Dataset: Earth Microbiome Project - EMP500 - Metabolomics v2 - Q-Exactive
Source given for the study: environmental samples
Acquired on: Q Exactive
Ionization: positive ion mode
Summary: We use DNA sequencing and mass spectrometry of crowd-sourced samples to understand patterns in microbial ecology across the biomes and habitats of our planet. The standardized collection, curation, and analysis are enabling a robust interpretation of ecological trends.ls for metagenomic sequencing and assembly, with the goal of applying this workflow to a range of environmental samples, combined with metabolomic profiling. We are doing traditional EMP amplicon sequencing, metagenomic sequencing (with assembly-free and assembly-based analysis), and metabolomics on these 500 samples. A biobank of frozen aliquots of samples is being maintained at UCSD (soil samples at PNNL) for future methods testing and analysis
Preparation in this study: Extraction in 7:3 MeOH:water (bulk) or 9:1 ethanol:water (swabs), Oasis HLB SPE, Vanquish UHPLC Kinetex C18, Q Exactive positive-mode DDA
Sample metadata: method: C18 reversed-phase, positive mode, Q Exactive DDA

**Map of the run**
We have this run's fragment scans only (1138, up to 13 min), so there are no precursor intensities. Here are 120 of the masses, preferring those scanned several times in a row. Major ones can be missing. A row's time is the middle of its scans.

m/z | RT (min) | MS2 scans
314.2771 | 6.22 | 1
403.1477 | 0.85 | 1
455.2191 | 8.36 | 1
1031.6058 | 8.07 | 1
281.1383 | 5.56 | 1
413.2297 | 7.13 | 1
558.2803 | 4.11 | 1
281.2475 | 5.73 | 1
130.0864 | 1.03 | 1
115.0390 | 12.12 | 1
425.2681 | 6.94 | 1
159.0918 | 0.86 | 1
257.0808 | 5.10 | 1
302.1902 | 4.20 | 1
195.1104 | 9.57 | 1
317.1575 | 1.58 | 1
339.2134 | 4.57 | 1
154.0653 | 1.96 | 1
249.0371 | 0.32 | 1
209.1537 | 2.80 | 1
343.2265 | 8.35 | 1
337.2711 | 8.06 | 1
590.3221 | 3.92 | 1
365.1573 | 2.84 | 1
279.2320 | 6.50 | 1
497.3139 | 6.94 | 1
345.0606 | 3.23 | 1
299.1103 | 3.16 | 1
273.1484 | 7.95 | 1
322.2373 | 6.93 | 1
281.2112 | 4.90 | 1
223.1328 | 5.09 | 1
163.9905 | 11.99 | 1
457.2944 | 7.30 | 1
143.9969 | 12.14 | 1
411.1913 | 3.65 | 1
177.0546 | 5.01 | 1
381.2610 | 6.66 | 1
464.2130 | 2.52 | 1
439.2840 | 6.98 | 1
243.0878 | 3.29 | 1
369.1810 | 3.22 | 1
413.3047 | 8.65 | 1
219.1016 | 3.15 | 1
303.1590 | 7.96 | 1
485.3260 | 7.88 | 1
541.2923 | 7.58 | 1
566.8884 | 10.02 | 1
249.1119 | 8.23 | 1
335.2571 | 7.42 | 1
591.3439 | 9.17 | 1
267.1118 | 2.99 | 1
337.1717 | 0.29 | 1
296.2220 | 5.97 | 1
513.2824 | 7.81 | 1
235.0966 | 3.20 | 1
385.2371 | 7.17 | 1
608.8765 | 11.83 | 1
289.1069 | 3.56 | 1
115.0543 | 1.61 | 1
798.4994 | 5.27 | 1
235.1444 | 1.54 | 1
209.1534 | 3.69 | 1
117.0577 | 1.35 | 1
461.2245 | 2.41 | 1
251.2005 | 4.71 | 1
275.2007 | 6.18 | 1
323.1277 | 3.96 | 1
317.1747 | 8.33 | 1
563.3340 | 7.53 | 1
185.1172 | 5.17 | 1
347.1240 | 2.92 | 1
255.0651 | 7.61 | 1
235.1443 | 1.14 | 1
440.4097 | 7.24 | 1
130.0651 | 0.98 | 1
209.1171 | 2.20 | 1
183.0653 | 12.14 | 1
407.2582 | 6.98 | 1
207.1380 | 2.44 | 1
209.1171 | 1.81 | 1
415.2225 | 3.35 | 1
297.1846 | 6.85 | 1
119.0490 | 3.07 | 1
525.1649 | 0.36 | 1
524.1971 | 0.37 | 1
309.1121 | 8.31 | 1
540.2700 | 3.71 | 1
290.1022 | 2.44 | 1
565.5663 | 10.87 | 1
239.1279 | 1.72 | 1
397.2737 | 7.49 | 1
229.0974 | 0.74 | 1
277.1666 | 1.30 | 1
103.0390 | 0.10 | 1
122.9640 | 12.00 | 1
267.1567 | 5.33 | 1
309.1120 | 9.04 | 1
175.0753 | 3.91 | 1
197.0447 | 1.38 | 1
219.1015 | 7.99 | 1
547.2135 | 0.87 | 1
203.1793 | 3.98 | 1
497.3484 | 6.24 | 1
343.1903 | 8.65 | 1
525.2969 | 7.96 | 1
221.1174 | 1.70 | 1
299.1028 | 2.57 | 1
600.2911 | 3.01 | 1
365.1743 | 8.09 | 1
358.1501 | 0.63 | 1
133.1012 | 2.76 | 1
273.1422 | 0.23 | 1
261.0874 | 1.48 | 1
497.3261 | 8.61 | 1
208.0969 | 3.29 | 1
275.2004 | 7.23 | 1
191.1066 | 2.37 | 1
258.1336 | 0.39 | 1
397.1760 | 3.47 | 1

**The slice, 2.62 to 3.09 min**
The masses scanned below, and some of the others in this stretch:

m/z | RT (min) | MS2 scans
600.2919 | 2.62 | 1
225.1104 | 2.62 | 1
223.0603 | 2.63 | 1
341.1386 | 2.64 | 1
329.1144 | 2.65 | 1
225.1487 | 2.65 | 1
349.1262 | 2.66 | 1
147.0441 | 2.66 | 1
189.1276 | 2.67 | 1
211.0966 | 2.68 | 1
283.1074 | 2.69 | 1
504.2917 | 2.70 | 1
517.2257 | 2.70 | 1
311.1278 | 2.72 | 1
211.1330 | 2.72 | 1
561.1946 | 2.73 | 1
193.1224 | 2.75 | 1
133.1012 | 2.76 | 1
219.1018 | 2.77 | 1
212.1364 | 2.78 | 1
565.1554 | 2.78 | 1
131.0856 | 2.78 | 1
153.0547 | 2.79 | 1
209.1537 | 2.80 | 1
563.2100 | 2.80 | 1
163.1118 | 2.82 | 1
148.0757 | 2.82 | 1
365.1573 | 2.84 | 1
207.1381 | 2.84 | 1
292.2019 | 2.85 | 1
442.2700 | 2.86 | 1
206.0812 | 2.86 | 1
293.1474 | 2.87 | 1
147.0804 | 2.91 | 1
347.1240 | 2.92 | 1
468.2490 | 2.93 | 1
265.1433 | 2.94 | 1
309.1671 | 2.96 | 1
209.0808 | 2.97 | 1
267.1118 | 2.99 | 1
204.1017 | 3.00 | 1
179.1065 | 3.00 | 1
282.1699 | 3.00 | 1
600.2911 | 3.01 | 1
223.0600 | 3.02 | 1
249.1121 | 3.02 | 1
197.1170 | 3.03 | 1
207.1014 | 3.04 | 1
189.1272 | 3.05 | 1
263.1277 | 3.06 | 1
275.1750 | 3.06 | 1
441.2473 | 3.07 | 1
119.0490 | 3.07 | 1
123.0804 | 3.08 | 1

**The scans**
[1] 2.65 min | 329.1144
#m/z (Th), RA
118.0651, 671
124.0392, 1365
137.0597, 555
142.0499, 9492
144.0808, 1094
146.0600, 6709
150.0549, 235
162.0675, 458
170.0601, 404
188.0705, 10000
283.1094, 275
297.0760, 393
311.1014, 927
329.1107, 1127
Small ions: 144.0808 C10H10N+, 142.0499 C6H8NO3+, 137.0597 C8H9O2+, 124.0392 C6H6NO2+, 118.0651 C8H8N+.

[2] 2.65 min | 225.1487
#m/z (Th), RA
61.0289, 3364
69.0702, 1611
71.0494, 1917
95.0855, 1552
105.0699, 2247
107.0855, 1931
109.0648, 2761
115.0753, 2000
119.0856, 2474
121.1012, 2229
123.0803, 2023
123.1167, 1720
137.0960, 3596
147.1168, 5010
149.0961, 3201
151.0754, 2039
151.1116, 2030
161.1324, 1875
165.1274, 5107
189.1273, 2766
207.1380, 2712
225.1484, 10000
The ion is C13H21O3+. Estimated probability 1.00.
Peaks:
- 225.1484 precursor
- 207.1380 C13H19O2+
- 189.1273 C13H17O+
- 165.1274 C11H17O+
- 161.1324 C12H17+
- 151.1116 C10H15O+
- 151.0754 C9H11O2+
- 149.0961 C10H13O+
- 147.1168 C11H15+
- 137.0960 C9H13O+
- 123.1167 C9H15+
- 123.0803 C8H11O+
- 121.1012 C9H13+
- 119.0856 C9H11+
- 115.0753 C6H11O2+
- 109.0648 C7H9O+
- 107.0855 C8H11+
- 105.0699 C8H9+
- 95.0855 C7H11+
- 71.0494 C4H7O+
- 69.0702 C5H9+
- 61.0289 C2H5O2+

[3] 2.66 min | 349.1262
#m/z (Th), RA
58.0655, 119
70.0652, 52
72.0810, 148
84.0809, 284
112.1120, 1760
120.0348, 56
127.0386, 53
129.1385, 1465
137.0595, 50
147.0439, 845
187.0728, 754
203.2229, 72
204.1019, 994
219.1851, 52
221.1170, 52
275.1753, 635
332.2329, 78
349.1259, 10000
Mass differences fit C6H10O5 to 187.0728. Small ions: 129.1385 C7H17N2+, 112.1120 C7H14N+, 84.0809 C5H10N+, 72.0810 C4H10N+, 58.0655 C3H8N+. Formula candidates: C14H17N6O5+ 0.11.

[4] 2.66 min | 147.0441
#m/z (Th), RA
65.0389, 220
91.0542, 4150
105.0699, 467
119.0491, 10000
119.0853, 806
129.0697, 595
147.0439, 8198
The ion is C9H7O2+. May be an in-source fragment. Estimated probability 1.00.
Peaks:
- 147.0439 precursor
- 119.0491 C8H7O+
- 91.0542 C7H7+

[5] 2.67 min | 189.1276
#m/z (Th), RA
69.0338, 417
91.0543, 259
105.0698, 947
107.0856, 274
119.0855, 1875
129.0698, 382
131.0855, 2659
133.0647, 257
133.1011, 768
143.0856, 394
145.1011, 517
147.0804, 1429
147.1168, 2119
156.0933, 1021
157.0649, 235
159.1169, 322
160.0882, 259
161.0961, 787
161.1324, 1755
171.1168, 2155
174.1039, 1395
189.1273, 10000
The ion is C13H17O+. Estimated probability 1.00.
Peaks:
- 189.1273 precursor
- 174.1039 C12H14O+•
- 171.1168 C13H15+
- 161.1324 C12H17+
- 161.0961 C11H13O+
- 159.1169 C12H15+
- 156.0933 C12H12+•
- 147.1168 C11H15+
- 147.0804 C10H11O+
- 145.1011 C11H13+
- 143.0856 C11H11+
- 133.1011 C10H13+
- 133.0647 C9H9O+
- 131.0855 C10H11+
- 129.0698 C10H9+
- 119.0855 C9H11+
- 107.0856 C8H11+
- 105.0698 C8H9+
- 91.0543 C7H7+
- 69.0338 C4H5O+

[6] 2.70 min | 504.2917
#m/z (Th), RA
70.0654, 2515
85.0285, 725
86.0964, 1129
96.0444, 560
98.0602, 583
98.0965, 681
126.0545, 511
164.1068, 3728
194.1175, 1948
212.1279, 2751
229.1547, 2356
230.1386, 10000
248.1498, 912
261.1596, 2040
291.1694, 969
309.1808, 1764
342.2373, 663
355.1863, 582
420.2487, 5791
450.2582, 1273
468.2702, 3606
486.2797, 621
Ion formula probably C23H42N3O9+. Estimated probability 0.56.
Peaks:
- 486.2797 C23H40N3O8+
- 468.2702 C23H38N3O7+
- 420.2487 C22H34N3O5+
- 355.1863 C17H27N2O6+
- 309.1808 C16H25N2O4+
- 261.1596 C15H21N2O2+
- 248.1498 C11H22NO5+
- 230.1386 C11H20NO4+
- 229.1547 C11H21N2O3+
- 212.1279 C11H18NO3+
- 194.1175 C11H16NO2+
- 164.1068 C10H14NO+
- 126.0545 C6H8NO2+
- 98.0965 C6H12N+
- 98.0602 C5H8NO+
- 96.0444 C5H6NO+
- 86.0964 C5H12N+
- 85.0285 C4H5O2+
- 70.0654 C4H8N+

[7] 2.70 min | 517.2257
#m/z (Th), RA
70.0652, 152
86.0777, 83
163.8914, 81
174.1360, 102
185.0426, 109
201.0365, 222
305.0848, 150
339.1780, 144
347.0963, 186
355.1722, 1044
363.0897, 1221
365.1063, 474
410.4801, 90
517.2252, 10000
Mass differences fit C6H10O5 to 355.1722. Small ions: 70.0652 C4H8N+.

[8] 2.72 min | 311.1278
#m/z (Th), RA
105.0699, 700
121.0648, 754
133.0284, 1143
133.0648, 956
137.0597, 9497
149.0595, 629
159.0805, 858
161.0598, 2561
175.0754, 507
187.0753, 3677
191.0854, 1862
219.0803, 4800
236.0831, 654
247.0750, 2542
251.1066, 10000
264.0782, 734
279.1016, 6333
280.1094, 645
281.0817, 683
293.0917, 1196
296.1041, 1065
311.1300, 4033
The ion is C19H19O4+. Estimated probability 0.99.
Peaks:
- 311.1300 precursor
- 296.1041 C18H16O4+•
- 281.0817 C17H13O4+
- 279.1016 C18H15O3+
- 251.1066 C17H15O2+
- 247.0750 C17H11O2+
- 219.0803 C16H11O+
- 191.0854 C15H11+
- 187.0753 C12H11O2+
- 175.0754 C11H11O2+
- 161.0598 C10H9O2+
- 159.0805 C11H11O+
- 149.0595 C9H9O2+
- 137.0597 C8H9O2+
- 133.0648 C9H9O+
- 133.0284 C8H5O2+
- 121.0648 C8H9O+
- 105.0699 C8H9+

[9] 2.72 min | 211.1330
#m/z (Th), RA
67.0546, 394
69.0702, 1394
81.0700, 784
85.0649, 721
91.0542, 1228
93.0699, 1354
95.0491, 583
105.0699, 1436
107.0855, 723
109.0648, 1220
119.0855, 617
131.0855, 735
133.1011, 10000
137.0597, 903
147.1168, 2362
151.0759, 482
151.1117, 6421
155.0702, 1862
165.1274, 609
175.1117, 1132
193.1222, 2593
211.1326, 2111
C12H18O3, seen as [M+H]+. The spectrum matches Jasmonic acid, CCC=CCC1C(=O)CCC1CC(=O)O (MSI level 2).
Peaks:
- 211.1326 precursor
- 193.1222 C12H17O2+
- 175.1117 C12H15O+
- 165.1274 C11H17O+
- 155.0702 C8H11O3+ (*CC1C(=O)CCC1CC(=O)O)
- 151.1117 C10H15O+ (*C1CCC(=O)C1CC=CCC)
- 151.0759 C9H11O2+
- 147.1168 C11H15+
- 137.0597 C8H9O2+
- 133.1011 C10H13+
- 131.0855 C10H11+
- 119.0855 C9H11+
- 109.0648 C7H9O+
- 107.0855 C8H11+
- 105.0699 C8H9+
- 95.0491 C6H7O+
- 93.0699 C7H9+
- 91.0542 C7H7+
- 85.0649 C5H9O+
- 81.0700 C6H9+
- 69.0702 C5H9+ (*CC=CCC)
- 67.0546 C5H7+

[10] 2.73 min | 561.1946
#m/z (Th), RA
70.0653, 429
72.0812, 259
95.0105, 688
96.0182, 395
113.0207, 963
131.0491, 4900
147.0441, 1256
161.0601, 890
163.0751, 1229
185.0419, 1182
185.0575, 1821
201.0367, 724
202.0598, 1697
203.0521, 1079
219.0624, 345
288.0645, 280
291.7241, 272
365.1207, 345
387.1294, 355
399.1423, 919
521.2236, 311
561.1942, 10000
C26H34NaO12+; most likely C26H34O12 as [M+Na]+. No structure assigned. Estimated probability 0.92.
Peaks:
- 561.1942 precursor
- 399.1423 C20H24NaO7+
- 387.1294 C17H23O10+
- 365.1207 C16H22NaO8+
- 219.0624 C10H12NaO4+
- 203.0521 C6H12NaO6+
- 202.0598 C10H11NaO3+•
- 201.0367 C6H10NaO6+
- 185.0575 C10H10NaO2+
- 185.0419 C6H10NaO5+
- 163.0751 C10H11O2+
- 161.0601 C10H9O2+
- 147.0441 C9H7O2+
- 131.0491 C9H7O+
- 113.0207 C3H6NaO3+
- 95.0105 C3H4NaO2+
Structure candidates for C26H34O12 [M+Na]+, most likely first:
- COc1ccc(C(OC2OC(CO)C(O)C(O)C2O)C(CO)Oc2ccc(C=CCO)cc2OC)cc1O (0.09)
- COc1cc(C(OC2OC(CO)C(O)C(O)C2O)C(CO)Oc2ccc(C=CCO)cc2OC)ccc1O (0.08)
- not listed (0.83)

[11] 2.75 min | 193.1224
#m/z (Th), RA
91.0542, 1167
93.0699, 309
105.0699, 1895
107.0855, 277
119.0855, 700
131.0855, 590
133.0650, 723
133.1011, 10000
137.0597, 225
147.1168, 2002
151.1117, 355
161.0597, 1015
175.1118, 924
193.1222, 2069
Appears at about the same time as scan 9, and together they fit one molecule, C12H18O3, as [M+H]+ there and [M+H-H2O]+ here. The ion is then C12H17O2+.
Peaks:
- 193.1222 precursor
- 175.1118 C12H15O+
- 147.1168 C11H15+
- 133.1011 C10H13+
- 133.0650 C9H9O+
- 131.0855 C10H11+
- 119.0855 C9H11+
- 105.0699 C8H9+
- 91.0542 C7H7+

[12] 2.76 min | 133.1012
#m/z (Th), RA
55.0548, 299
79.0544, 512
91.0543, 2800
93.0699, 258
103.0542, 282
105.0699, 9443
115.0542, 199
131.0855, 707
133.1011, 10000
The ion is C10H13+. May be an in-source fragment. Estimated probability 1.00.
Peaks:
- 133.1011 precursor
- 105.0699 C8H9+
- 91.0543 C7H7+
- 79.0544 C6H7+

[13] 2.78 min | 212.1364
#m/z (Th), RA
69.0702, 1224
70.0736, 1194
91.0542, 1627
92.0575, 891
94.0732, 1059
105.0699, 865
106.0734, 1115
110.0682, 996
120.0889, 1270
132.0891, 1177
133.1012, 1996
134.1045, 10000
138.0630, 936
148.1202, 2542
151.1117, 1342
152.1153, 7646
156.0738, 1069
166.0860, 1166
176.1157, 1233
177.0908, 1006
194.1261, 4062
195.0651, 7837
The ion is C12H19O3+. The selected precursor is its M+1 isotope peak.

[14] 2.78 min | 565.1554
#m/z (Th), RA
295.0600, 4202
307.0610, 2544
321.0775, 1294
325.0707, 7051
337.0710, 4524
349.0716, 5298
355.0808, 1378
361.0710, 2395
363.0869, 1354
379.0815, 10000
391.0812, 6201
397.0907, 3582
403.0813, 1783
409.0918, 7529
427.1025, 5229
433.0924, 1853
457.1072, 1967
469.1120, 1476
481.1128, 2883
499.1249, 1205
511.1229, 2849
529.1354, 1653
The ion is C26H29O14+. Estimated probability 1.00.
Peaks:
- 529.1354 C26H25O12+
- 511.1229 C26H23O11+
- 499.1249 C25H23O11+
- 481.1128 C25H21O10+
- 469.1120 C24H21O10+
- 433.0924 C24H17O8+
- 427.1025 C22H19O9+
- 403.0813 C23H15O7+
- 397.0907 C21H17O8+
- 355.0808 C19H15O7+
- 337.0710 C19H13O6+
- 325.0707 C18H13O6+
- 307.0610 C18H11O5+
- 295.0600 C17H11O5+

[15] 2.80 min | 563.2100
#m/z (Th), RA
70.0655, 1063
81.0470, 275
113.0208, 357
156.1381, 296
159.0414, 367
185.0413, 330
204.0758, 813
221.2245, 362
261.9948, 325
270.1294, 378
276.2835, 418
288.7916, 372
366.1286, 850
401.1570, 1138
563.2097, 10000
Mass differences fit C6H10O5 to 401.1570. Small ions: 156.1381 C9H18NO+, 70.0655 C4H8N+.

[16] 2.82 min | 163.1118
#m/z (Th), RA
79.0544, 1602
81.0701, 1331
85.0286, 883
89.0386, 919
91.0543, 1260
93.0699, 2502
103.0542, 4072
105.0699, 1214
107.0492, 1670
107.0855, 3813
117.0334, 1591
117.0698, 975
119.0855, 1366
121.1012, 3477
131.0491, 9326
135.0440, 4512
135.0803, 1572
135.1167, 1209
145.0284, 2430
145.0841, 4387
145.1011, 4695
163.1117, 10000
The ion is C11H15O+. Estimated probability 0.99.
Peaks:
- 163.1117 precursor
- 145.1011 C11H13+
- 135.1167 C10H15+
- 135.0803 C9H11O+
- 121.1012 C9H13+
- 119.0855 C9H11+
- 117.0698 C9H9+
- 107.0855 C8H11+
- 107.0492 C7H7O+
- 105.0699 C8H9+
- 103.0542 C8H7+
- 93.0699 C7H9+
- 91.0543 C7H7+
- 89.0386 C7H5+
- 81.0701 C6H9+
- 79.0544 C6H7+

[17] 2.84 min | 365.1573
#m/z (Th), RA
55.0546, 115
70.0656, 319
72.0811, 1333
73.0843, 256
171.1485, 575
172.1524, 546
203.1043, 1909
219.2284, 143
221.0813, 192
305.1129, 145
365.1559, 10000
Mass differences fit C6H10O5 to 203.1043. Small ions: 72.0811 C4H10N+, 70.0656 C4H8N+, 55.0546 C4H7+.

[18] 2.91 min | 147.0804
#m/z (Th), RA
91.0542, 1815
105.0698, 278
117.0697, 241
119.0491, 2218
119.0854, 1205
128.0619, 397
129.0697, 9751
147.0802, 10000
The ion is C10H11O+. This scan alone may not settle the call. Estimated probability 0.98.
Peaks:
- 147.0802 precursor
- 129.0697 C10H9+
- 119.0854 C9H11+
- 119.0491 C8H7O+
- 91.0542 C7H7+

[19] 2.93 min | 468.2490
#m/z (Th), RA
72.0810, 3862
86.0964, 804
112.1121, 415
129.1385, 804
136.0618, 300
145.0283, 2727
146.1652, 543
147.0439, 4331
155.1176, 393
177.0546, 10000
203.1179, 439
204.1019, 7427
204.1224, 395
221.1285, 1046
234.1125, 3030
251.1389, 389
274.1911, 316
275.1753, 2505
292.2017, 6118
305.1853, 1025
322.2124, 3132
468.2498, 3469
[M+H]+ of C26H33N3O5; a weak lead is COc1cc(C=CC(=O)NCCCCN(CCCN)C(=O)C=Cc2ccc(O)cc2)ccc1O or something close to it. Estimated probability 0.53.
Peaks:
- 468.2498 precursor
- 322.2124 C17H28N3O3+
- 305.1853 C17H25N2O3+
- 292.2017 C16H26N3O2+
- 275.1753 C16H23N2O2+
- 234.1125 C13H16NO3+
- 221.1285 C12H17N2O2+
- 204.1019 C12H14NO2+
- 203.1179 C12H15N2O+
- 177.0546 C10H9O3+
- 147.0439 C9H7O2+
- 146.1652 C7H20N3+
- 145.0283 C9H5O2+
- 129.1385 C7H17N2+
- 112.1121 C7H14N+
- 86.0964 C5H12N+
- 72.0810 C4H10N+
Structure candidates for C26H33N3O5 [M+H]+, most likely first:
- COc1cc(C=CC(=O)NCCCCN(CCCN)C(=O)C=Cc2ccc(O)cc2)ccc1O (0.12)
- COc1cc(C=CC(=O)NCCCCNCCCNC(=O)C=Cc2ccc(O)cc2)ccc1O (0.11)
- COc1cc(C=CC(=O)N(CCCCN)CCCNC(=O)C=Cc2ccc(O)cc2)ccc1O (0.10)
- COc1cc(C=CC(=O)NCCCNCCCCNC(=O)C=Cc2ccc(O)cc2)ccc1O (0.05)
- not listed (0.62)

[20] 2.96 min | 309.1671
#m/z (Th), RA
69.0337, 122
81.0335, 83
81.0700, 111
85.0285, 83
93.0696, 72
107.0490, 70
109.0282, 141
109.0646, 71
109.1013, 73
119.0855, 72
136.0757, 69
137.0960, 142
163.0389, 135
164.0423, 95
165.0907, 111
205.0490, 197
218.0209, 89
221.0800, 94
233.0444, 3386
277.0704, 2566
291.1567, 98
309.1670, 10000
Ion formula probably C15H26NaO5+. This ion alone may not settle the call.

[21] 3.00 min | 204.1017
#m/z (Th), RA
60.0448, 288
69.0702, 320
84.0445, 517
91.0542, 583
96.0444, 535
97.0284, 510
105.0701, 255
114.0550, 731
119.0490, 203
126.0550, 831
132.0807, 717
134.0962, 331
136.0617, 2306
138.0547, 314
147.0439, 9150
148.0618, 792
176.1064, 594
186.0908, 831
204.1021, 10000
The ion is C12H14NO2+. This scan alone may not settle the call. Estimated probability 0.96.
Peaks:
- 204.1021 precursor
- 186.0908 C12H12NO+
- 176.1064 C11H14NO+
- 147.0439 C9H7O2+
- 132.0807 C9H10N+
- 126.0550 C6H8NO2+
- 114.0550 C5H8NO2+
- 97.0284 C5H5O2+
- 96.0444 C5H6NO+
- 91.0542 C7H7+
- 84.0445 C4H6NO+

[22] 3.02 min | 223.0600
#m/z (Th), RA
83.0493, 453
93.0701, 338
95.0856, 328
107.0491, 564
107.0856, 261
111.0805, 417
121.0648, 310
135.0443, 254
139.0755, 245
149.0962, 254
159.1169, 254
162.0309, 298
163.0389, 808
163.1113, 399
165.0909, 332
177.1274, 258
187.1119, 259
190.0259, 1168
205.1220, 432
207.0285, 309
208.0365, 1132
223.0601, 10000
[M+H]+ of C11H10O5; a weak lead is Fraxidin, COc1cc2ccc(=O)oc2c(O)c1OC or something close to it. Estimated probability 0.62. Class: Coumarins and derivatives.
Peaks:
- 223.0601 precursor
- 208.0365 C10H8O5+•
- 207.0285 C10H7O5+
- 190.0259 C10H6O4+•
- 163.0389 C9H7O3+
- 162.0309 C9H6O3+•
- 139.0755 C8H11O2+
- 135.0443 C8H7O2+
- 121.0648 C8H9O+
- 107.0856 C8H11+
- 107.0491 C7H7O+
- 93.0701 C7H9+
- 83.0493 C5H7O+
Structure candidates for C11H10O5 [M+H]+, most likely first:
- Fraxidin, COc1cc2ccc(=O)oc2c(O)c1OC (0.12)
- Isofraxidin, COc1cc2ccc(=O)oc2c(OC)c1O (0.07)
- not listed (0.81)

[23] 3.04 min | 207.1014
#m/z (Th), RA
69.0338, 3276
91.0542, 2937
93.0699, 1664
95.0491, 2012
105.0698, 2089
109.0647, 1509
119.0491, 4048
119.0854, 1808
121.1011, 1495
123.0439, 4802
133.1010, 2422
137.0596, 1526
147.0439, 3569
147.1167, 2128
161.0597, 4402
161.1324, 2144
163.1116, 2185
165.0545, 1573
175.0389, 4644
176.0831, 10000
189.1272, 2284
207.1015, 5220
Tentatively 3,4,5-Trimethoxycinnamyl alcohol, COc1cc(C=CCO)cc(OC)c1OC (C12H16O4, [M+H-H2O]+). Estimated probability 0.54.
Peaks:
- 207.1015 precursor
- 176.0831 C11H12O2+•
- 165.0545 C9H9O3+
- 163.1116 C11H15O+
- 161.0597 C10H9O2+
- 147.0439 C9H7O2+
- 137.0596 C8H9O2+
- 133.1010 C10H13+
- 123.0439 C7H7O2+
- 121.1011 C9H13+
- 119.0854 C9H11+
- 119.0491 C8H7O+
- 109.0647 C7H9O+
- 105.0698 C8H9+
- 95.0491 C6H7O+
- 93.0699 C7H9+
- 91.0542 C7H7+
- 69.0338 C4H5O+
Structure candidates, most likely first:
- 3,4,5-Trimethoxycinnamyl alcohol, COc1cc(C=CCO)cc(OC)c1OC as [M+H-H2O]+ (0.54)
- 6,8-dimethoxy-4-methyl-4H-chromene, COc1cc(OC)c2c(c1)C(C)C=CO2 as [M+H]+ (0.04)
- not listed (0.42)

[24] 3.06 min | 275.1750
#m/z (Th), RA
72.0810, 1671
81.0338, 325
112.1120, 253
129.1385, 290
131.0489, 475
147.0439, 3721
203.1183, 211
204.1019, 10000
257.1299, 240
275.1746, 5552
Likely O=C(C=Cc1ccc(O)cc1)NCCCN1CCCC1 (C16H22N2O2, [M+H]+). Estimated probability 0.73.
Peaks:
- 275.1746 precursor
- 204.1019 C12H14NO2+ (*CCCNC(=O)C=Cc1ccc(O)cc1)
- 147.0439 C9H7O2+ coumaroyl acylium
- 131.0489 C9H7O+
- 72.0810 C4H10N+ (*N1CCCC1)
Structure candidates for C16H22N2O2 [M+H]+, most likely first:
- O=C(C=Cc1ccc(O)cc1)NCCCN1CCCC1 (0.73)
- not listed (0.27)

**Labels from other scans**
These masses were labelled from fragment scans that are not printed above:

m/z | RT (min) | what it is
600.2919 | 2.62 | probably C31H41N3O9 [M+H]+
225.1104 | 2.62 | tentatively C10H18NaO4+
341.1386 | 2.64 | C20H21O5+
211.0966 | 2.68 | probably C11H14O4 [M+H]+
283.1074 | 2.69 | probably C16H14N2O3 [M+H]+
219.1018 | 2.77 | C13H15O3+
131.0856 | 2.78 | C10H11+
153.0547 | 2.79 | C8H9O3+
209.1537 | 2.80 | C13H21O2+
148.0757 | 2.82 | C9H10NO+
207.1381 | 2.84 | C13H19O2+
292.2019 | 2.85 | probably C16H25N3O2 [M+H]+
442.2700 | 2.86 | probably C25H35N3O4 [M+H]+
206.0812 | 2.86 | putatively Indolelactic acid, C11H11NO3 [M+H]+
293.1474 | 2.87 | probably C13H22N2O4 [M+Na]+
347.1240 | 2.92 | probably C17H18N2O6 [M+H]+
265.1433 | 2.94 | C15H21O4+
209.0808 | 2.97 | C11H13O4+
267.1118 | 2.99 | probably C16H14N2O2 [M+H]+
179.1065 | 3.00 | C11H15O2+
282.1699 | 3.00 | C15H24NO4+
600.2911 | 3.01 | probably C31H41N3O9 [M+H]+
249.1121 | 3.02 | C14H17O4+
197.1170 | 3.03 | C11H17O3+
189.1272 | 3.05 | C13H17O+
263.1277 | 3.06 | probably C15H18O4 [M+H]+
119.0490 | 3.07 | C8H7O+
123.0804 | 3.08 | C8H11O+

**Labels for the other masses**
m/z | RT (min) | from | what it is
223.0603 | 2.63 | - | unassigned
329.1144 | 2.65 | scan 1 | unassigned
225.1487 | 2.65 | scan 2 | C13H21O3+
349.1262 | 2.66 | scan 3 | unassigned
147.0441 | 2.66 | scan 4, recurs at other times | C9H7O2+ (perhaps background, or a peak's tail)
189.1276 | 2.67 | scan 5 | C13H17O+
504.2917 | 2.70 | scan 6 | tentatively C23H42N3O9+
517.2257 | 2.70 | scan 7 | unassigned
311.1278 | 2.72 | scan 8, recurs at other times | C19H19O4+ (perhaps background, or a peak's tail)
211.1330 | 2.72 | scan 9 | putatively Jasmonic acid, C12H18O3 [M+H]+
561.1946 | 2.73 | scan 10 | probably C26H34O12 [M+Na]+
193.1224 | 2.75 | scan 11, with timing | probably [M+H-H2O]+ of the molecule that gives 211.1330 (putatively Jasmonic acid)
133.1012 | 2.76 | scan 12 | C10H13+
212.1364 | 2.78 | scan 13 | perhaps an isotope peak of C12H19O3+
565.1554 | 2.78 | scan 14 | C26H29O14+
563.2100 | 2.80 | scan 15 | unassigned
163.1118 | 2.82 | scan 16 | C11H15O+
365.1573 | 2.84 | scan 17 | unassigned
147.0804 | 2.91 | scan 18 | probably C10H11O+
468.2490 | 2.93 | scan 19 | tentatively COc1cc(C=CC(=O)NCCCCN(CCCN)C(=O)C=Cc2ccc(O)cc2)ccc1O or an isomer, C26H33N3O5 [M+H]+
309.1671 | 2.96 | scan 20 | tentatively C15H26NaO5+
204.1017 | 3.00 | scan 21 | probably C12H14NO2+
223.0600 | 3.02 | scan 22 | tentatively Fraxidin or an isomer, C11H10O5 [M+H]+
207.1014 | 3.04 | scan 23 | tentatively 3,4,5-Trimethoxycinnamyl alcohol, C12H16O4 [M+H-H2O]+
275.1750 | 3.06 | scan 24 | likely O=C(C=Cc1ccc(O)cc1)NCCCN1CCCC1, C16H22N2O2 [M+H]+
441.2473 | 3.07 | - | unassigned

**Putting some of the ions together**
- At 2.72 min, 2 masses probably come from one molecule, putatively Jasmonic acid (C12H18O3): 211.1330 [M+H]+ and 193.1224 [M+H-H2O]+.